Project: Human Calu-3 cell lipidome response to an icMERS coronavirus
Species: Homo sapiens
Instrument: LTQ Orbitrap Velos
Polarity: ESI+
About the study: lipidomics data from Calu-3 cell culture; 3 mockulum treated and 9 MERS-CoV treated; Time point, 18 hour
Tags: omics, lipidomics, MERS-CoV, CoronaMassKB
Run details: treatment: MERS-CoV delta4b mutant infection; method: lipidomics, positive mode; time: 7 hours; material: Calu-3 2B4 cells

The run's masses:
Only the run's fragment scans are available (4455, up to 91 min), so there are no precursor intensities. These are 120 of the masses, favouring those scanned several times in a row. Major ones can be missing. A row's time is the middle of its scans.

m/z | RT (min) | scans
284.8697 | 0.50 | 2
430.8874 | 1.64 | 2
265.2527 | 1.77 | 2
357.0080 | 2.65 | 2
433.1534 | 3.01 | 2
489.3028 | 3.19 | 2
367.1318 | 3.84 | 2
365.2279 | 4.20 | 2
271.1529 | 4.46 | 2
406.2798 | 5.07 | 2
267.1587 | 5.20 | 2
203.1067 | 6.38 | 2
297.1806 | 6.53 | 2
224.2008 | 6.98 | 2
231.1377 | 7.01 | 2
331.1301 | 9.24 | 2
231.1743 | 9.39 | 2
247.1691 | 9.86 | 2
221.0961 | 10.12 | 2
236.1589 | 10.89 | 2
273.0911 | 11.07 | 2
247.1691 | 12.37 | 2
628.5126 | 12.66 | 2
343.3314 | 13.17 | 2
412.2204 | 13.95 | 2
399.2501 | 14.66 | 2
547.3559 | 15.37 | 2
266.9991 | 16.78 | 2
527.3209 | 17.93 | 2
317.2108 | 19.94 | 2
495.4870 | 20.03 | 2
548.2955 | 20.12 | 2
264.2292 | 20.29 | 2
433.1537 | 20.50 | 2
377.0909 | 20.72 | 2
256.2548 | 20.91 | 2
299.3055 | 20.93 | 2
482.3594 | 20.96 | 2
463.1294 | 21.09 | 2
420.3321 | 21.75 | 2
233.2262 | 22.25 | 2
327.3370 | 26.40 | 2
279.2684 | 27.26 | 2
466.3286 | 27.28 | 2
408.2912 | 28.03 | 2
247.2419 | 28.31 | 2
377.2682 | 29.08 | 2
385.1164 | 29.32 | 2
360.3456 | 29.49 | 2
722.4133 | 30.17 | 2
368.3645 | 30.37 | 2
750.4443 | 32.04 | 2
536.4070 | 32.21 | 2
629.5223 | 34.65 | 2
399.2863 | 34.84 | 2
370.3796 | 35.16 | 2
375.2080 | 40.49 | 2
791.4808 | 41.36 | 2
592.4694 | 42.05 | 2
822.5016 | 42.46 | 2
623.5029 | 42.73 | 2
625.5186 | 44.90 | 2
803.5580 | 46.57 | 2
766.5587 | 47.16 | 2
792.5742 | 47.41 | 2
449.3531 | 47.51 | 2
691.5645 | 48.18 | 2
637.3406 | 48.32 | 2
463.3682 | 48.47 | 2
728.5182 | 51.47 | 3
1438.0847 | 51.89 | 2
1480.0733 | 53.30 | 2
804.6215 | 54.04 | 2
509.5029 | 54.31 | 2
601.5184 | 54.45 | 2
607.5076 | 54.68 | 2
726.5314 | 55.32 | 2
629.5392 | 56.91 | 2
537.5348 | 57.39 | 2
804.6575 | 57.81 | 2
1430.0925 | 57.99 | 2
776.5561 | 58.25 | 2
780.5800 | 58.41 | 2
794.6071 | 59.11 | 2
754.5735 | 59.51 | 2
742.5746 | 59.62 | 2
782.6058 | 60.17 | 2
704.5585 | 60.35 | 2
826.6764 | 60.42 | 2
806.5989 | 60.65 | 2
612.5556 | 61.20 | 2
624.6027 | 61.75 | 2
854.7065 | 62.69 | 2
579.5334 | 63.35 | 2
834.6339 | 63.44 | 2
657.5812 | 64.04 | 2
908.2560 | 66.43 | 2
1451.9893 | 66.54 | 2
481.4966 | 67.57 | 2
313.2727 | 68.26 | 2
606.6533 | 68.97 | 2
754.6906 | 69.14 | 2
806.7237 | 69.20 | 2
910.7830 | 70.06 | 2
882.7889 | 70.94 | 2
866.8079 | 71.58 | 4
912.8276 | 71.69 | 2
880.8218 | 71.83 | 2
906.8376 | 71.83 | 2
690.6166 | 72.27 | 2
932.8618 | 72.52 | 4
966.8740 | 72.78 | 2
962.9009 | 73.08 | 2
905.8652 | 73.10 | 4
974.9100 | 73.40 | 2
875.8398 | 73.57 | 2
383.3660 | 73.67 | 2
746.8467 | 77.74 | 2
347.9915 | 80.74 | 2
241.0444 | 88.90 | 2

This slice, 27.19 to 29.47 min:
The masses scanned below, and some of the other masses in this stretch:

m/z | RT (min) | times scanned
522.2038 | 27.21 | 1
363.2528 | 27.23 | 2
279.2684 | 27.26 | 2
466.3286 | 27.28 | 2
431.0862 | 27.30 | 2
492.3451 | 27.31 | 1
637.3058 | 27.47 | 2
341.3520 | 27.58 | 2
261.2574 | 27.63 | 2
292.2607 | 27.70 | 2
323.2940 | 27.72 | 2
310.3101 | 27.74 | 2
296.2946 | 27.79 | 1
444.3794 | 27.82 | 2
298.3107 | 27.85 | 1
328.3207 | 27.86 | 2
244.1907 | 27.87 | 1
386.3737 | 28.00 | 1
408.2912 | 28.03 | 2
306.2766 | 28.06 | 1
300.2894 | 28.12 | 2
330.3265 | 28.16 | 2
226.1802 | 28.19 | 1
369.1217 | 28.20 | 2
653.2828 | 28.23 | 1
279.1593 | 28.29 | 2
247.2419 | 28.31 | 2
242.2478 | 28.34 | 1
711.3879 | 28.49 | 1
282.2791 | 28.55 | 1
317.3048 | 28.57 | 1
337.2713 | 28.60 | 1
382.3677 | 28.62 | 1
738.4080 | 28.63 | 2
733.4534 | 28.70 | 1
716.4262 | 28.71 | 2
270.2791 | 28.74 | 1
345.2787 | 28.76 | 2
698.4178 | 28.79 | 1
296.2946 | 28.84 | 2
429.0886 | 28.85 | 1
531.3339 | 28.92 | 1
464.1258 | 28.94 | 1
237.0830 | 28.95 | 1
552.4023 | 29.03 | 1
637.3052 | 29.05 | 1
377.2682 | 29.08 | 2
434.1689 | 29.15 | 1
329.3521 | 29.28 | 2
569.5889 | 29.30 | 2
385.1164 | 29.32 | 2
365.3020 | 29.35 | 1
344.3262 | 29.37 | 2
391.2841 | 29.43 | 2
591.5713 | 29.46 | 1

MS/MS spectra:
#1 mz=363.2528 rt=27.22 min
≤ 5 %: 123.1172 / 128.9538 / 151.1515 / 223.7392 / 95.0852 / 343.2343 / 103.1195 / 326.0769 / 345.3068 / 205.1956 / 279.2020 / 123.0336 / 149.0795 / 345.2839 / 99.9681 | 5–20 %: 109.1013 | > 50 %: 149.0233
Tentatively Diheptyl phthalate, CCCCCCCOC(=O)c1ccccc1C(=O)OCCCCCCC or a related isomer (C22H34O4, [M+H]+). Confidence 0.62. Likely class: Benzene and substituted derivatives. This scan alone may not settle the call.
Possible structures for C22H34O4 [M+H]+ (probability):
  0.24 Diheptyl phthalate, CCCCCCCOC(=O)c1ccccc1C(=O)OCCCCCCC
  0.05 Diisoheptyl phthalate, CC(C)CCCCOC(=O)c1ccccc1C(=O)OCCCCC(C)C
  0.71 something else
Peak formulas, by exact mass:
  m/z 149.0233 C8H5O3+
  m/z 123.1172 C9H15+
  m/z 109.1013 C8H13+

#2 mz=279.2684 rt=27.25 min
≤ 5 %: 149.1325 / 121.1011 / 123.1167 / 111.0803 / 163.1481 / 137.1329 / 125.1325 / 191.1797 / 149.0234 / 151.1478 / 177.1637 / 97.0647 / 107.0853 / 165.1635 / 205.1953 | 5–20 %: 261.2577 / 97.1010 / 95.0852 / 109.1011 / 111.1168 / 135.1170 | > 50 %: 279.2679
A weak lead: FA 19:1, C19H36O2, [M+H-H2O]+. Confidence 0.52.
Peak formulas, by exact mass:
  m/z 279.2679 C19H35O+ (precursor)
  m/z 261.2577 C19H33+
  m/z 205.1953 C15H25+
  m/z 191.1797 C14H23+
  m/z 177.1637 C13H21+
  m/z 165.1635 C12H21+
  m/z 163.1481 C12H19+
  m/z 151.1478 C11H19+
  m/z 149.1325 C11H17+
  m/z 137.1329 C10H17+
  m/z 135.1170 C10H15+
  m/z 125.1325 C9H17+
  m/z 123.1167 C9H15+
  m/z 121.1011 C9H13+
  m/z 111.1168 C8H15+
  m/z 111.0803 C7H11O+
  m/z 109.1011 C8H13+
  m/z 107.0853 C8H11+
  m/z 97.1010 C7H13+
  m/z 97.0647 C6H9O+
  m/z 95.0852 C7H11+

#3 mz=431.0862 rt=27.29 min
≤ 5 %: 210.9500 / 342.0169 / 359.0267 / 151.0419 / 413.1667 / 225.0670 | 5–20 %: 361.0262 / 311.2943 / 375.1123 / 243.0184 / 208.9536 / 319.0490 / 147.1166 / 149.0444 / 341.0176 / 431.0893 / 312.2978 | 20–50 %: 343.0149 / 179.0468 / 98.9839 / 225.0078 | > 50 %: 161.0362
Low-mass fragments fit 149.0444 C5H9O5+, 147.1166 C11H15+.

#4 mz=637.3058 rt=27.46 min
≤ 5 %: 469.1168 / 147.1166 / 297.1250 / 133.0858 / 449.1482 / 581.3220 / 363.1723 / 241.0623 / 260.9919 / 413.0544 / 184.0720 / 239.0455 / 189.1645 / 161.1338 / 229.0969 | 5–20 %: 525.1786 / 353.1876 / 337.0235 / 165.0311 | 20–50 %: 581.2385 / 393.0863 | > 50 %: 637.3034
Low-mass fragments fit 147.1166 C11H15+, 133.0858 C6H13O3+.

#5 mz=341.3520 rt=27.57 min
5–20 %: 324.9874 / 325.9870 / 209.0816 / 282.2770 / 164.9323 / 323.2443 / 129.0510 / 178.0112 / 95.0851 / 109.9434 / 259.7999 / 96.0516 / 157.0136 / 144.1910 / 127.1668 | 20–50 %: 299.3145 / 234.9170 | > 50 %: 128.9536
Low-mass fragments fit 95.0851 C7H11+.

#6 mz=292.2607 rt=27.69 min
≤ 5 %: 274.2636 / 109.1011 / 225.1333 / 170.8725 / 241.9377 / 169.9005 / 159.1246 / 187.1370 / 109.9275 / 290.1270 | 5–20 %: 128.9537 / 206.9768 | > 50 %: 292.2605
Ion formula probably C17H35NNaO+. This ion alone may not settle the call.

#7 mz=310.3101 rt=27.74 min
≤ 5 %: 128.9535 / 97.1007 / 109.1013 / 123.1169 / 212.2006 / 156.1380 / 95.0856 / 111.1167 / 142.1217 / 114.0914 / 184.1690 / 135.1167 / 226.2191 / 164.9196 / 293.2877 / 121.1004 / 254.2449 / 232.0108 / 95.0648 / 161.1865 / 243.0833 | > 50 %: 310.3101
Ion formula C20H40NO+; adduct and structure open. Confidence 0.91.
Possible structures for C20H39NO [M+H]+ (probability):
  0.13 N-pentylpentadec-9-enamide, CCCCCC=CCCCCCCCC(=O)NCCCCC
  0.87 something else
Peak formulas, by exact mass:
  m/z 310.3101 C20H40NO+ (precursor)
  m/z 212.2006 C13H26NO+
  m/z 184.1690 C11H22NO+
  m/z 156.1380 C9H18NO+
  m/z 142.1217 C8H16NO+
  m/z 135.1167 C10H15+
  m/z 123.1169 C9H15+
  m/z 121.1004 C9H13+
  m/z 114.0914 C6H12NO+
  m/z 111.1167 C8H15+
  m/z 109.1013 C8H13+
  m/z 97.1007 C7H13+
  m/z 95.0856 C7H11+

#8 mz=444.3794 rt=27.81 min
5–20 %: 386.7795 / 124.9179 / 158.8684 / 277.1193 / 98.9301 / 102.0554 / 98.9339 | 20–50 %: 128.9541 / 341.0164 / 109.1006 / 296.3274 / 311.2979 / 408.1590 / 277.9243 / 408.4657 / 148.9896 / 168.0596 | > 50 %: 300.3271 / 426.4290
Low-mass fragments fit 109.1006 C8H13+, 102.0554 C4H8NO2+.

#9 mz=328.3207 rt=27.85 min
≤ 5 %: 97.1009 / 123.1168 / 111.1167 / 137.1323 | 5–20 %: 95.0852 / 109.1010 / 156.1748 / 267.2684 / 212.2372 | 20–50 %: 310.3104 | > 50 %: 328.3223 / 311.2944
[M+H]+ of C20H41NO2; probably NAE 18:0, CCCCCCCCCCCCCCCCCC(=O)NCCO or a near isomer. Confidence 0.70. Likely class: Organonitrogen compounds.
Peak formulas, by exact mass:
  m/z 328.3223 C20H42NO2+ (precursor)
  m/z 311.2944 C20H39O2+
  m/z 310.3104 C20H40NO+
  m/z 267.2684 C18H35O+
  m/z 212.2372 C14H30N+
  m/z 156.1748 C10H22N+
  m/z 123.1168 C9H15+
  m/z 109.1010 C8H13+
  m/z 97.1009 C7H13+
  m/z 95.0852 C7H11+

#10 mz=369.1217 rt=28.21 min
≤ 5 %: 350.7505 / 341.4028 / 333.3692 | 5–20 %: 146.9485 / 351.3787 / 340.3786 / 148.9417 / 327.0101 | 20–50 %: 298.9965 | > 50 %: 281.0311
Reads as siloxane background ion. This scan alone may not settle the call. Confidence 0.93.

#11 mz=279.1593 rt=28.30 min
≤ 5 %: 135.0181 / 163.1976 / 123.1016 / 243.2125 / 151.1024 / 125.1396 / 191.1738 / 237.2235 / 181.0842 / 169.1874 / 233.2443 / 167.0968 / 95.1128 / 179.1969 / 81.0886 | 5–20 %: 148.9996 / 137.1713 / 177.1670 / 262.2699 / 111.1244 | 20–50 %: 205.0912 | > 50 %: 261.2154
Ion formula C16H23O4+; adduct and structure open. This scan alone may not settle the call. Much of the strong signal is not assigned to this ion.

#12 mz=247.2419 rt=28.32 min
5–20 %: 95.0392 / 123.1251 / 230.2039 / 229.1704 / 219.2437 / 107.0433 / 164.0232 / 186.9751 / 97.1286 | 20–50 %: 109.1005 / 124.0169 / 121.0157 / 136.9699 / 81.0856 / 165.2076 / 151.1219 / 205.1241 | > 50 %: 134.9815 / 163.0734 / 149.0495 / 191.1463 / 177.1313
Ion formula C18H31+; adduct and structure open. This scan alone may not settle the call. Much of the strong signal is not assigned to this ion.

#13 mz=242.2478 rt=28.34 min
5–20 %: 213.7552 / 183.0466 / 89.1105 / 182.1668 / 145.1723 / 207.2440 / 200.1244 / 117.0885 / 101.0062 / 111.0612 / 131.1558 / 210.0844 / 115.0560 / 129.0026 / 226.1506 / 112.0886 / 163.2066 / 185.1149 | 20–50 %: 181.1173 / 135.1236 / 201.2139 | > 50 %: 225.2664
Ion formula probably C15H32NO+. This scan alone may not settle the call. Much of the strong signal is not assigned to this ion.

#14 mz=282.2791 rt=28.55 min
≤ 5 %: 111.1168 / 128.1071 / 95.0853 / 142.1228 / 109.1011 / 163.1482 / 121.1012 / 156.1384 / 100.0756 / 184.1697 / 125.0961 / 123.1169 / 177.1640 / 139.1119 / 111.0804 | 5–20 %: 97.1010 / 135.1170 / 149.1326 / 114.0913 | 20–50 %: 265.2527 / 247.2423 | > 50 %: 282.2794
A weak lead: FA 18:1 amide, C18H35NO, [M+H]+. Confidence 0.61.
Peak formulas, by exact mass:
  m/z 282.2794 C18H36NO+ (precursor)
  m/z 265.2527 C18H33O+
  m/z 247.2423 C18H31+
  m/z 184.1697 C11H22NO+
  m/z 156.1384 C9H18NO+
  m/z 149.1326 C11H17+
  m/z 142.1228 C8H16NO+
  m/z 139.1119 C9H15O+
  m/z 135.1170 C10H15+
  m/z 128.1071 C7H14NO+
  m/z 125.0961 C8H13O+
  m/z 123.1169 C9H15+
  m/z 121.1012 C9H13+
  m/z 114.0913 C6H12NO+
  m/z 111.1168 C8H15+
  m/z 111.0804 C7H11O+
  m/z 109.1011 C8H13+
  m/z 100.0756 C5H10NO+
  m/z 97.1010 C7H13+
  m/z 95.0853 C7H11+

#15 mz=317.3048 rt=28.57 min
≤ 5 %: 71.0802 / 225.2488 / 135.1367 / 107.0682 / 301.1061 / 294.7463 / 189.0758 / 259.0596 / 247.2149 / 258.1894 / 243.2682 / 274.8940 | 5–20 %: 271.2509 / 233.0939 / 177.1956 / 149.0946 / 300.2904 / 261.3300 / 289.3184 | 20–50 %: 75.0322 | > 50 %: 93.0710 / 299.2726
Ion formula C19H41O3+; adduct and structure open. This scan alone may not settle the call. Much of the strong signal is not assigned to this ion.

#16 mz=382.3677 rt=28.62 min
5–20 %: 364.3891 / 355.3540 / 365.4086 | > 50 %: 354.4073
Ion formula probably C24H48NO2+. This scan alone may not settle the call. Much of the strong signal is not assigned to this ion.

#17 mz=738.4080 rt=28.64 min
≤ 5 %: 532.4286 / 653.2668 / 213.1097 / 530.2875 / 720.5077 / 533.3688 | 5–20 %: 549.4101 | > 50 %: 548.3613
Ranked ion formulas (unconfirmed): C42H57N3NaO7+ 0.17.

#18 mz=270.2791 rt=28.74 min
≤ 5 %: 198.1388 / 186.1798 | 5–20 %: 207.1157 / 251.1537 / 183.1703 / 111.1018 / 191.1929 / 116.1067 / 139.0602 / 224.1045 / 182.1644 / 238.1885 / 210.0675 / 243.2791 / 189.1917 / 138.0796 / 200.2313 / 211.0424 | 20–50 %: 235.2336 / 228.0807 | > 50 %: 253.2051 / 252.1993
Ion formula probably C17H36NO+. This scan alone may not settle the call.

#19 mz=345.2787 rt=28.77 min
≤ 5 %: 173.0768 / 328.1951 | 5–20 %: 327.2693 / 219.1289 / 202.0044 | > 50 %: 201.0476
Ion formula C23H37O2+; adduct and structure open. This scan alone may not settle the call.

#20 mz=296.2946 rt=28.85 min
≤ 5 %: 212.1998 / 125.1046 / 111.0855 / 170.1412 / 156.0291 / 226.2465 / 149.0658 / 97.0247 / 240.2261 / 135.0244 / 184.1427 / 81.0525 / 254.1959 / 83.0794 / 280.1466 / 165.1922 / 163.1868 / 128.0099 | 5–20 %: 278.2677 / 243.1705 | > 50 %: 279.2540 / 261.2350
Ion formula C19H38NO+; adduct and structure open. This scan alone may not settle the call.

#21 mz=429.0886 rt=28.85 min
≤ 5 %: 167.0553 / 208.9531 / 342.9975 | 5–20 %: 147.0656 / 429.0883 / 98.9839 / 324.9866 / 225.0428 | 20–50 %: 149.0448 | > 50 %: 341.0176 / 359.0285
Reads as siloxane background ion. Confidence 0.95.

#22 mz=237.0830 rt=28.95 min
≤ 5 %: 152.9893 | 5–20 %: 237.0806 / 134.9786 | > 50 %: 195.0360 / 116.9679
Reads as inorganic or metal-containing ion. Confidence 0.93.

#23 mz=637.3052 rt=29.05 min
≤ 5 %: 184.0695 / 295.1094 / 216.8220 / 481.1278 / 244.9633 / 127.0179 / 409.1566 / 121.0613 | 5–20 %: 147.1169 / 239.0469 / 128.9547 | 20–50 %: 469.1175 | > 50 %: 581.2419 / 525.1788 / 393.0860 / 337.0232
Tentatively CC(C)(C)c1ccc(OP2(=O)OCC3(CO2)COP(=O)(Oc2ccc(C(C)(C)C)cc2C(C)(C)C)OC3)c(C(C)(C)C)c1 or a related isomer (C33H50O8P2, [M+H]+). Confidence 0.50. Likely class: Organic phosphoric acids and derivatives.
Possible structures for C33H50O8P2 [M+H]+ (probability):
  0.38 CC(C)(C)c1ccc(OP2(=O)OCC3(CO2)COP(=O)(Oc2ccc(C(C)(C)C)cc2C(C)(C)C)OC3)c(C(C)(C)C)c1
  0.62 something else
Peak formulas, by exact mass:
  m/z 581.2419 C29H43O8P2+
  m/z 525.1788 C25H35O8P2+
  m/z 469.1175 C21H27O8P2+
  m/z 393.0860 C15H23O8P2+
  m/z 337.0232 C11H15O8P2+
  m/z 295.1094 C15H20O4P+
  m/z 239.0469 C11H12O4P+
  m/z 147.1169 C11H15+

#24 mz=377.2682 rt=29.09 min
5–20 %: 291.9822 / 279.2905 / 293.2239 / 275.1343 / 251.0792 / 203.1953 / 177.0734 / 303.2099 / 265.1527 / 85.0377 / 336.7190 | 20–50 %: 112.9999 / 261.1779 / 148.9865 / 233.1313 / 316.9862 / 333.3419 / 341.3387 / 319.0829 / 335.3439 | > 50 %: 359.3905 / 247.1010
Ion formula probably C23H37O4+. This scan alone may not settle the call. Much of the strong signal is not assigned to this ion.

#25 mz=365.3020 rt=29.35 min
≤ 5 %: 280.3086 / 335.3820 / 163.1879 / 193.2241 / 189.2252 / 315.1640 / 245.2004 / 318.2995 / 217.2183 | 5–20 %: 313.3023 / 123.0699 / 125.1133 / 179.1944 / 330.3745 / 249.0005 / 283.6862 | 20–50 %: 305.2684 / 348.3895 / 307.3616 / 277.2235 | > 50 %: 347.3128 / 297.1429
Ion formula probably C21H42NaO3+. This ion alone may not settle the call.

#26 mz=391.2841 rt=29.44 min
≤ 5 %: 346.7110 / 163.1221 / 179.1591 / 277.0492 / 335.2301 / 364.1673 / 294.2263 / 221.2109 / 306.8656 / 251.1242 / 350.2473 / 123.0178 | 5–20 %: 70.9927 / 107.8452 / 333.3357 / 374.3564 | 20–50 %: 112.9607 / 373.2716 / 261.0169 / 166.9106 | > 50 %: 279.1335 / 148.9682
Ion formula probably C24H39O4+. Much of the strong signal is not assigned to this ion.

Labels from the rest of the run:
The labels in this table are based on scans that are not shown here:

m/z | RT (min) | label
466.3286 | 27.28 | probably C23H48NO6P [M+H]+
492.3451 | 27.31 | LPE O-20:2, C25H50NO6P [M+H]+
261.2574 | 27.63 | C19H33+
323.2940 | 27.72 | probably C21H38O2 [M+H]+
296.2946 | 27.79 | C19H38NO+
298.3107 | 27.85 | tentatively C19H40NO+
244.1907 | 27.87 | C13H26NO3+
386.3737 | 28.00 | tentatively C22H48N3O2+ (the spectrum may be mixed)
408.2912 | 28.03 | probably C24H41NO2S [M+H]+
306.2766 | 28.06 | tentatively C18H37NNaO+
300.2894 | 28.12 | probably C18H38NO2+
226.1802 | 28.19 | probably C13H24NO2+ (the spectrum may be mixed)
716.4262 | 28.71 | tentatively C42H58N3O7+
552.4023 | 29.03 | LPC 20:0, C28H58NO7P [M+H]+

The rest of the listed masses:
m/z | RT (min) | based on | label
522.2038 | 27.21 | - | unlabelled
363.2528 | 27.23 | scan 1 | tentatively Diheptyl phthalate or an isomer, C22H34O4 [M+H]+, usually a lab contaminant
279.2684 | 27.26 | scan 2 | tentatively FA 19:1, C19H36O2 [M+H-H2O]+
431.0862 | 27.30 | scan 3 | unlabelled
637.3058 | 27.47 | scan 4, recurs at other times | unlabelled (perhaps background, or a peak's tail)
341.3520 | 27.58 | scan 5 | unlabelled
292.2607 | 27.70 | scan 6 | tentatively C17H35NNaO+
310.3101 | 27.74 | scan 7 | C20H40NO+
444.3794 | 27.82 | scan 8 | unlabelled
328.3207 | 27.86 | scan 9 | likely NAE 18:0 or an isomer, C20H41NO2 [M+H]+
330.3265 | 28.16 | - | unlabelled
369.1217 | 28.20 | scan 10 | probably a siloxane background ion
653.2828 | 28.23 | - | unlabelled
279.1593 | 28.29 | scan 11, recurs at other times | probably C16H23O4+ (the spectrum may be mixed) (perhaps background, or a peak's tail)
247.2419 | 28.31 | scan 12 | probably C18H31+ (the spectrum may be mixed)
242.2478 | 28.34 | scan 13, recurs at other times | tentatively C15H32NO+ (the spectrum may be mixed) (perhaps background, or a peak's tail)
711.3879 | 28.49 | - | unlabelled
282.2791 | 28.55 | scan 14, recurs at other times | tentatively FA 18:1 amide, C18H35NO [M+H]+, usually a lab contaminant (perhaps background, or a peak's tail)
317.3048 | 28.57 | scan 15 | probably C19H41O3+ (the spectrum may be mixed)
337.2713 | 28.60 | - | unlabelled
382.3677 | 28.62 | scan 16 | tentatively C24H48NO2+ (the spectrum may be mixed)
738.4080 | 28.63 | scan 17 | unlabelled
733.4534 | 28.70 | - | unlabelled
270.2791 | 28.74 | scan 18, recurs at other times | tentatively C17H36NO+ (perhaps background, or a peak's tail)
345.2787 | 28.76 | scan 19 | probably C23H37O2+
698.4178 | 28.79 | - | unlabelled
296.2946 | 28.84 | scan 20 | probably C19H38NO+
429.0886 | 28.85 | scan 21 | probably a siloxane background ion
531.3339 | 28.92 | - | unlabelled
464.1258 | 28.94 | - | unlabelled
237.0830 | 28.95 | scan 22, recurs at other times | probably an inorganic or metal-containing ion (perhaps background, or a peak's tail)
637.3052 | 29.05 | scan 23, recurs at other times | tentatively CC(C)(C)c1ccc(OP2(=O)OCC3(CO2)COP(=O)(Oc2ccc(C(C)(C)C)cc2C(C)(C)C)OC3)c(C(C)(C)C)c1 or an isomer, C33H50O8P2 [M+H]+, usually a lab contaminant (perhaps background, or a peak's tail)
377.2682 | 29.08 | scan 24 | tentatively C23H37O4+ (the spectrum may be mixed)
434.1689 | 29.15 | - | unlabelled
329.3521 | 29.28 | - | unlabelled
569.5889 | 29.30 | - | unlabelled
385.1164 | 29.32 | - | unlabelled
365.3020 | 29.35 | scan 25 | tentatively C21H42NaO3+
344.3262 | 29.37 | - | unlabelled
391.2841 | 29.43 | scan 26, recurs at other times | tentatively C24H39O4+ (the spectrum may be mixed) (perhaps background, or a peak's tail)
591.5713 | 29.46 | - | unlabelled